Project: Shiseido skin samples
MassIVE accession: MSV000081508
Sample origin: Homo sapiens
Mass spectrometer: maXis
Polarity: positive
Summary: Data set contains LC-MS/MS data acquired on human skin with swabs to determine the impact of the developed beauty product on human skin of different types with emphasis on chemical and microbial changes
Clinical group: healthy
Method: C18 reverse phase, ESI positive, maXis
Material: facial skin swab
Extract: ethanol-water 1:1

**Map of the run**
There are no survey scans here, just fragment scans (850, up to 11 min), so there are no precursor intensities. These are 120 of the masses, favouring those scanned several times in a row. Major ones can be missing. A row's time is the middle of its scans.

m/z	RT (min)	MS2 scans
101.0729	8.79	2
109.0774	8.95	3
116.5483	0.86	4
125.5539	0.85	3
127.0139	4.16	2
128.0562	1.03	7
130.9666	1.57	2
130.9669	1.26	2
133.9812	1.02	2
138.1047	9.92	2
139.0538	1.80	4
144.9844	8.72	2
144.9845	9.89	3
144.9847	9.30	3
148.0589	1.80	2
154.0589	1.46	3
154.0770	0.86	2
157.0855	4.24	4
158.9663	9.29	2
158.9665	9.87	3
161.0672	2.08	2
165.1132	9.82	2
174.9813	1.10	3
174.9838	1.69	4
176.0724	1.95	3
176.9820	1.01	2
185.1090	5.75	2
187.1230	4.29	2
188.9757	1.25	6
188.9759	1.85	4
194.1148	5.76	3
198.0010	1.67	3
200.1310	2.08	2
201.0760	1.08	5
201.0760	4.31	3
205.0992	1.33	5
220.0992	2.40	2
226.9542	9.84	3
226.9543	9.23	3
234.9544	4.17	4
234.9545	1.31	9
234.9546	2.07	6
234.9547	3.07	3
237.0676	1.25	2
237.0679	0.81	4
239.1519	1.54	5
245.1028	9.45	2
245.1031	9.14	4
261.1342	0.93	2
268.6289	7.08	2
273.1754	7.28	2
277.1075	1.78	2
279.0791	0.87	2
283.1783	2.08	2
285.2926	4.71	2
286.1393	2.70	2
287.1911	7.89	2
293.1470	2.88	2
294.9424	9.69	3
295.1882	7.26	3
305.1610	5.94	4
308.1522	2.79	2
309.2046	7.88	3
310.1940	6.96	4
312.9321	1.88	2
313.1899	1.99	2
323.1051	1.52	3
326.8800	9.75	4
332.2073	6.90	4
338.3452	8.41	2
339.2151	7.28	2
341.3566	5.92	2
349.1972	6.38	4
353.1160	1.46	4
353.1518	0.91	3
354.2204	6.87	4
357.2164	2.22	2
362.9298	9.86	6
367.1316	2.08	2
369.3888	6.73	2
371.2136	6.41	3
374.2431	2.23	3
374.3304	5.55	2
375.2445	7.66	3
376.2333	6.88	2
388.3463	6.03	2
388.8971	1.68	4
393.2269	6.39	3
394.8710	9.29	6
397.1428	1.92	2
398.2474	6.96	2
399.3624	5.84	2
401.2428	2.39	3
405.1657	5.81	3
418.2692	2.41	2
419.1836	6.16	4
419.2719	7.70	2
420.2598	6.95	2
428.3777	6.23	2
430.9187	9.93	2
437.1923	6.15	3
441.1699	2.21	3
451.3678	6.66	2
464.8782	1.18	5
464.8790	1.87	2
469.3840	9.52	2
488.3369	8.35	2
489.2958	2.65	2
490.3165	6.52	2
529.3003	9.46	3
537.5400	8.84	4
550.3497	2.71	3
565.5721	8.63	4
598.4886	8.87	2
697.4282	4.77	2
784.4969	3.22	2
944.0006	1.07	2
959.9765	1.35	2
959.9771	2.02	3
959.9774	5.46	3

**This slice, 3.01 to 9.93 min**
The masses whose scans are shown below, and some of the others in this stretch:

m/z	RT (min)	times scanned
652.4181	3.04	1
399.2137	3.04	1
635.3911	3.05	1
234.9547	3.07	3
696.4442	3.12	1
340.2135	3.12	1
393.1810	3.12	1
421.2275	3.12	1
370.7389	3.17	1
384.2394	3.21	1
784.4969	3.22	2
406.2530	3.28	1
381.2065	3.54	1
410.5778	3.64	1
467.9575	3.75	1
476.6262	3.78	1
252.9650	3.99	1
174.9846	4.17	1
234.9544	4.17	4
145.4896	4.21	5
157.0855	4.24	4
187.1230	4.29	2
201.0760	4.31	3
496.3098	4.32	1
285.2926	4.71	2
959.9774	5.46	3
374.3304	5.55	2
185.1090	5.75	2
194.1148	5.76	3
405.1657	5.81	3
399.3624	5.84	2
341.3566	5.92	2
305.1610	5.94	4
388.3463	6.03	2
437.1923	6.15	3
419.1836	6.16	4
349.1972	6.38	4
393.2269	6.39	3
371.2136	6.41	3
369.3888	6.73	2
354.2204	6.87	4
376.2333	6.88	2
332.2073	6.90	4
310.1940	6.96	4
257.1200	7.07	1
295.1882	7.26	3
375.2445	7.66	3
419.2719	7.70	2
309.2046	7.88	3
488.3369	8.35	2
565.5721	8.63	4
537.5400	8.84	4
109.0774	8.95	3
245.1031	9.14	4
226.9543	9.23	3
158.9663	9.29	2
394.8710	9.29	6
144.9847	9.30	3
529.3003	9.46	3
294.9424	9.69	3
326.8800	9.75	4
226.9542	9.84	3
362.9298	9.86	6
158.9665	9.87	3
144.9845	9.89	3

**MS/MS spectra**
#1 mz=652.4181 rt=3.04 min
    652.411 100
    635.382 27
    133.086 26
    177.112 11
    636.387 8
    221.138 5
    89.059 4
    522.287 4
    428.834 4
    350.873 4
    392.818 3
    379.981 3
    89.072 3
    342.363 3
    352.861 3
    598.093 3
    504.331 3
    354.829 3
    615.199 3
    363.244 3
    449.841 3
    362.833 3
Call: [M+NH4]+ of C28H58O15, probably HO-PEG14-OH, OCCOCCOCCOCCOCCOCCOCCOCCOCCOCCOCCOCCOCCOCCO. This scan alone may not settle the call.
Peak assignments:
652.411: C28H62NO15+ precursor
635.382: C28H59O15+ (loss of NH3)
221.138: C10H21O5+
177.112: C8H17O4+
133.086: C6H13O3+
89.059: C4H9O2+
Candidates for C28H58O15 [M+NH4]+, with the chance of each:
HO-PEG14-OH, OCCOCCOCCOCCOCCOCCOCCOCCOCCOCCOCCOCCOCCOCCO 76%
not listed 24%

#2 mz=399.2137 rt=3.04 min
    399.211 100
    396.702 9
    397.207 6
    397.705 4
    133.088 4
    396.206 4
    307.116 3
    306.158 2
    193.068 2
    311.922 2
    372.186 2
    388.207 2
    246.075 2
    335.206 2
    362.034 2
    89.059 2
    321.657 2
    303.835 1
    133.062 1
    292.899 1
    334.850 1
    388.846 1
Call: Not annotated.

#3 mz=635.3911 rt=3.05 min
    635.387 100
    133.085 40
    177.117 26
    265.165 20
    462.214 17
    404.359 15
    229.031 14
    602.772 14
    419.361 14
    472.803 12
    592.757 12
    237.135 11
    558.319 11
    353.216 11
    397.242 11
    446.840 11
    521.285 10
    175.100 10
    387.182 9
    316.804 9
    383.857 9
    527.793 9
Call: Elutes with scan 1, and together they fit one molecule, C28H58O15, as [M+NH4]+ there and [M+H]+ here. That would make the ion C28H59O15+.

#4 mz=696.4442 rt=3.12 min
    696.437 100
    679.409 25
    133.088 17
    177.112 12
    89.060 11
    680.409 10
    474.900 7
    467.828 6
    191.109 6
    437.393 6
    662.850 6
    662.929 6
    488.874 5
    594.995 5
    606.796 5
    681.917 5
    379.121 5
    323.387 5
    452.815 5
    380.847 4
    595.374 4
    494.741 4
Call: Best ion formula, uncertain: C30H66NO16+. This scan alone may not settle the call.

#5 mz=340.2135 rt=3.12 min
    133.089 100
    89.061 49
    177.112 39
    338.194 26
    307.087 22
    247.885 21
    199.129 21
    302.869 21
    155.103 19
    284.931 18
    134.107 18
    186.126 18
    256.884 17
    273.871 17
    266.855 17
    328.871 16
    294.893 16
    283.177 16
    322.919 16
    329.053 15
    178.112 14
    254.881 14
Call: Tentative formulas, best first: C18H30NO5+ 0.21.

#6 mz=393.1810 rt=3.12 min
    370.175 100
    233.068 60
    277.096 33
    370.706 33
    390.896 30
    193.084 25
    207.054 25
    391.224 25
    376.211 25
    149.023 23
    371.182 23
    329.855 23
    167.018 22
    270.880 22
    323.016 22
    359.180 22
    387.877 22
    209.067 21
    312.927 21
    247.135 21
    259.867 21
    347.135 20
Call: Not annotated.

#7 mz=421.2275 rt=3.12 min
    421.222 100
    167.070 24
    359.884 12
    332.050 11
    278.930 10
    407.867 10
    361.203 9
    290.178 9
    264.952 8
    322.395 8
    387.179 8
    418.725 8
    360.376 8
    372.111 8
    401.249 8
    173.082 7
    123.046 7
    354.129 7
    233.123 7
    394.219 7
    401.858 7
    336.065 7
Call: Mass differences fit HCN to 394.219, C2H4O2 to 361.203.

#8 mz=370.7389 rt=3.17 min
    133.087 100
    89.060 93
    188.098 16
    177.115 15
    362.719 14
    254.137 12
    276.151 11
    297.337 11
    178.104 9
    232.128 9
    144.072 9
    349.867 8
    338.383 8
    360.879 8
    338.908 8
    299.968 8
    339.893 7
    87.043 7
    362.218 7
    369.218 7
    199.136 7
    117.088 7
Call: Unknown.

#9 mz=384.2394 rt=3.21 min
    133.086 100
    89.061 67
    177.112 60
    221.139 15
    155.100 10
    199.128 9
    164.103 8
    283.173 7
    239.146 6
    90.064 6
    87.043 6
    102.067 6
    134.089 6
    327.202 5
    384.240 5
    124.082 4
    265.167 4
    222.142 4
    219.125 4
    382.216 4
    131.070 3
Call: Best ion formula, uncertain: C18H35NNaO6+. Another ion of the same compound would help confirm this.
Peak assignments:
384.240: C18H35NNaO6+ precursor
239.146: C10H23O6+
221.139: C10H21O5+
199.128: C9H20NaO3+
177.112: C8H17O4+
133.086: C6H13O3+
89.061: C4H9O2+
87.043: C4H7O2+

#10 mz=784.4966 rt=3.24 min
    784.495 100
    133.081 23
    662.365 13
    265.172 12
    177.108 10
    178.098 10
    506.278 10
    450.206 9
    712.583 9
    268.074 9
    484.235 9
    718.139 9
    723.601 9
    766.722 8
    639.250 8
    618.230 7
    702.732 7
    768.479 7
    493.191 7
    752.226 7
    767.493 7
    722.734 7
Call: Best ion formula, uncertain: C34H74NO18+. This scan alone may not settle the call.

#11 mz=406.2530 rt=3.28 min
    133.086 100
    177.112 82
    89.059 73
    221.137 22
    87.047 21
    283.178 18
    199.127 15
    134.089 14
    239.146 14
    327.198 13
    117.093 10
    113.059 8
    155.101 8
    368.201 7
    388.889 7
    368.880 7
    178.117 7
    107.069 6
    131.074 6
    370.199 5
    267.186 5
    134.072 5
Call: No annotation.

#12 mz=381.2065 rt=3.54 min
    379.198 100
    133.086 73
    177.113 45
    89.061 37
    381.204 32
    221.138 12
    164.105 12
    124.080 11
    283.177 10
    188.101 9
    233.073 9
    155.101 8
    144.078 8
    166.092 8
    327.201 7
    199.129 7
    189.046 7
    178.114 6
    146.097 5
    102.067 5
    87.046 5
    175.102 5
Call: No annotation.

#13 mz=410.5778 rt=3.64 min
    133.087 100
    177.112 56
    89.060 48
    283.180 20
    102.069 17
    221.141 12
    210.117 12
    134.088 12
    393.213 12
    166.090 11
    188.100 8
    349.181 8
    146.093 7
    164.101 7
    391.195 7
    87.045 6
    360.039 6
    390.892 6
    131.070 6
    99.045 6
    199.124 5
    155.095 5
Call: Not annotated.

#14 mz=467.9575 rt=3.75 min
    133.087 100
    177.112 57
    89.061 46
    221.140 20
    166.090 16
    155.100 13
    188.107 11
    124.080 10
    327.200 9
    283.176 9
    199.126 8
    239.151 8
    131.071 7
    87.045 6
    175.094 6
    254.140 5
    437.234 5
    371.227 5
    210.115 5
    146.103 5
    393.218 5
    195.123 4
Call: No annotation.

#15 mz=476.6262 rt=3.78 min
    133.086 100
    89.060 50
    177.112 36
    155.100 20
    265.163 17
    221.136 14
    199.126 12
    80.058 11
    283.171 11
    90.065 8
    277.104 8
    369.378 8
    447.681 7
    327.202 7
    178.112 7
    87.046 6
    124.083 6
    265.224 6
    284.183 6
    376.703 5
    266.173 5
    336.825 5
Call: Unknown.

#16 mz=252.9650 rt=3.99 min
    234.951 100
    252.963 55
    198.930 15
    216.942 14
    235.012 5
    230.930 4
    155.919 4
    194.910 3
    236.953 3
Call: Reads as inorganic or metal-containing ion.

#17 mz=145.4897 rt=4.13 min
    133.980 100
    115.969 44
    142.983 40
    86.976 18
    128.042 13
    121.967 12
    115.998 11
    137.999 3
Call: Reads as inorganic or metal-containing ion.

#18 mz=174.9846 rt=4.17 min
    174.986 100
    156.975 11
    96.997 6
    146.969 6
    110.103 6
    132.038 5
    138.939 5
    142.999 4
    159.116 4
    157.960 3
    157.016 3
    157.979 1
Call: Reads as inorganic or metal-containing ion. This scan alone may not settle the call.

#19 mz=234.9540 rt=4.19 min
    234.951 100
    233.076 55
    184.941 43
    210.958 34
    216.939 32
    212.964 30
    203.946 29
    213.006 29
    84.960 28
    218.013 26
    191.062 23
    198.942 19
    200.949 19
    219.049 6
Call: Reads as inorganic or metal-containing ion. This scan alone may not settle the call.

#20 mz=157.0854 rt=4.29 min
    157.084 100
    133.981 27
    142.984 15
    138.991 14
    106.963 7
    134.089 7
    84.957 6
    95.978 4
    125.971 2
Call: Best ion formula, uncertain: C6H14NaO3+. This scan alone may not settle the call.

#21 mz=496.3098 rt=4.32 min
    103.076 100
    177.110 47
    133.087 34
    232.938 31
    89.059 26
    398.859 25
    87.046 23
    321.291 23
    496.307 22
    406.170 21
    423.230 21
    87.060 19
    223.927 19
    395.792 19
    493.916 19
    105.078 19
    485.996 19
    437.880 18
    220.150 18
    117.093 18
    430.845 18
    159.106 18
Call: Unassigned.

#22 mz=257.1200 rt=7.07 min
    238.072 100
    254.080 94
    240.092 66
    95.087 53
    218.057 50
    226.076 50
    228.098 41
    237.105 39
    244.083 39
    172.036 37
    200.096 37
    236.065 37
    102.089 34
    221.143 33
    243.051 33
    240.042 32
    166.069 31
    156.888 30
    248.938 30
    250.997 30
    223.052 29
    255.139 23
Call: Mass differences fit NH3 to 240.092, CH5N to 226.076, HCl to 221.143.

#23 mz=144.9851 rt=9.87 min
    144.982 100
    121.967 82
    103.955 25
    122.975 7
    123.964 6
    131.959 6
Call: Best ion formula, uncertain: C5H2N2NaS+. Some main peaks are unassigned, so the spectrum may be mixed.

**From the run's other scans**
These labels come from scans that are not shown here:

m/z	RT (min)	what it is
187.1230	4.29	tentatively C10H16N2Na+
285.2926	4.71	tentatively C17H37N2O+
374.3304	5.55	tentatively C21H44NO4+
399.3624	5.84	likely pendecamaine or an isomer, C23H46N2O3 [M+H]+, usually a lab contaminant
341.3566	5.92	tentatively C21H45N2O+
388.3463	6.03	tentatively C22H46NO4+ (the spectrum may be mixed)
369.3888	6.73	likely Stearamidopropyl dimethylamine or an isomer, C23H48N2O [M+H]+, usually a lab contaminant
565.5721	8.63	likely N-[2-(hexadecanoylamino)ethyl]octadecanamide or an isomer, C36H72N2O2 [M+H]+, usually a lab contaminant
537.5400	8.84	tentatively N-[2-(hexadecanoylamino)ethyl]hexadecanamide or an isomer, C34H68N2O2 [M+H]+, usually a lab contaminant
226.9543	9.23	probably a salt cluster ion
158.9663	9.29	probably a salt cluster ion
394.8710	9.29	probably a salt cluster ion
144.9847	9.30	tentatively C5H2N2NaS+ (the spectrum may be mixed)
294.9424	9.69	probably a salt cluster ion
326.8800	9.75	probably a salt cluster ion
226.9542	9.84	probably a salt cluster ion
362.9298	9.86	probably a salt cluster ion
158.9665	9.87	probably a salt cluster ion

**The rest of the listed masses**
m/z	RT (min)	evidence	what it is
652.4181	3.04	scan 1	likely HO-PEG14-OH, C28H58O15 [M+NH4]+, usually a lab contaminant
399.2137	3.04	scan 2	unlabelled
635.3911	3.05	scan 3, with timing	probably [M+H]+ of the molecule that gives 652.4181 (likely HO-PEG14-OH), usually a lab contaminant
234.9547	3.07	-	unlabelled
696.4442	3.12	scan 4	tentatively C30H66NO16+
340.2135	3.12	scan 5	unlabelled
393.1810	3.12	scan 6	unlabelled
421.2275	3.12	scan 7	unlabelled
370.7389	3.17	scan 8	unlabelled
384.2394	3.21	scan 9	tentatively C18H35NNaO6+
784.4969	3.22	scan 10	tentatively C34H74NO18+
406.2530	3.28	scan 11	unlabelled
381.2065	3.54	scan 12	unlabelled
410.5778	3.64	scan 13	unlabelled
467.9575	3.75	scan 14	unlabelled
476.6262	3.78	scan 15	unlabelled
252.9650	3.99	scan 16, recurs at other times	probably an inorganic or metal-containing ion (perhaps background, or a peak's tail)
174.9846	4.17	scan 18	probably an inorganic or metal-containing ion
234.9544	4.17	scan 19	probably an inorganic or metal-containing ion
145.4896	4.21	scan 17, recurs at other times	probably an inorganic or metal-containing ion (perhaps background, or a peak's tail)
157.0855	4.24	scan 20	tentatively C6H14NaO3+
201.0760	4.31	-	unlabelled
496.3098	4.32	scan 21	unlabelled
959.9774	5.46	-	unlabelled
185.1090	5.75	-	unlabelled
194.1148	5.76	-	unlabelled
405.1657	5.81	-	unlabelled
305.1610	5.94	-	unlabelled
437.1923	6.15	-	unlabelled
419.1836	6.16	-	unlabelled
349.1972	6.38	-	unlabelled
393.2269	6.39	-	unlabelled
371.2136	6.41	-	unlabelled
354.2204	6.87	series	likely a PEG-type polymer or detergent, in a series with steps of C2H4O
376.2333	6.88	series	likely a PEG-type polymer or detergent, in a series with steps of C2H4O
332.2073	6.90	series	likely a PEG-type polymer or detergent, in a series with steps of C2H4O
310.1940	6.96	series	likely a PEG-type polymer or detergent, in a series with steps of C2H4O
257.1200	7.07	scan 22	unlabelled
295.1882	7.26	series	likely a PEG-type polymer or detergent, in a series with steps of C2H4O
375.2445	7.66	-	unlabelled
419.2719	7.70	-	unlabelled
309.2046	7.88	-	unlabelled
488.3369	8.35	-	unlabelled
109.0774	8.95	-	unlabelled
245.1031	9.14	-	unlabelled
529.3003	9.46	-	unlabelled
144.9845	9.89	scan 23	tentatively C5H2N2NaS+ (the spectrum may be mixed)

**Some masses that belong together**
- At 3.04 min, 2 masses probably come from one molecule, likely HO-PEG14-OH (C28H58O15), usually a lab contaminant: 652.4181 [M+NH4]+ and 635.3911 [M+H]+.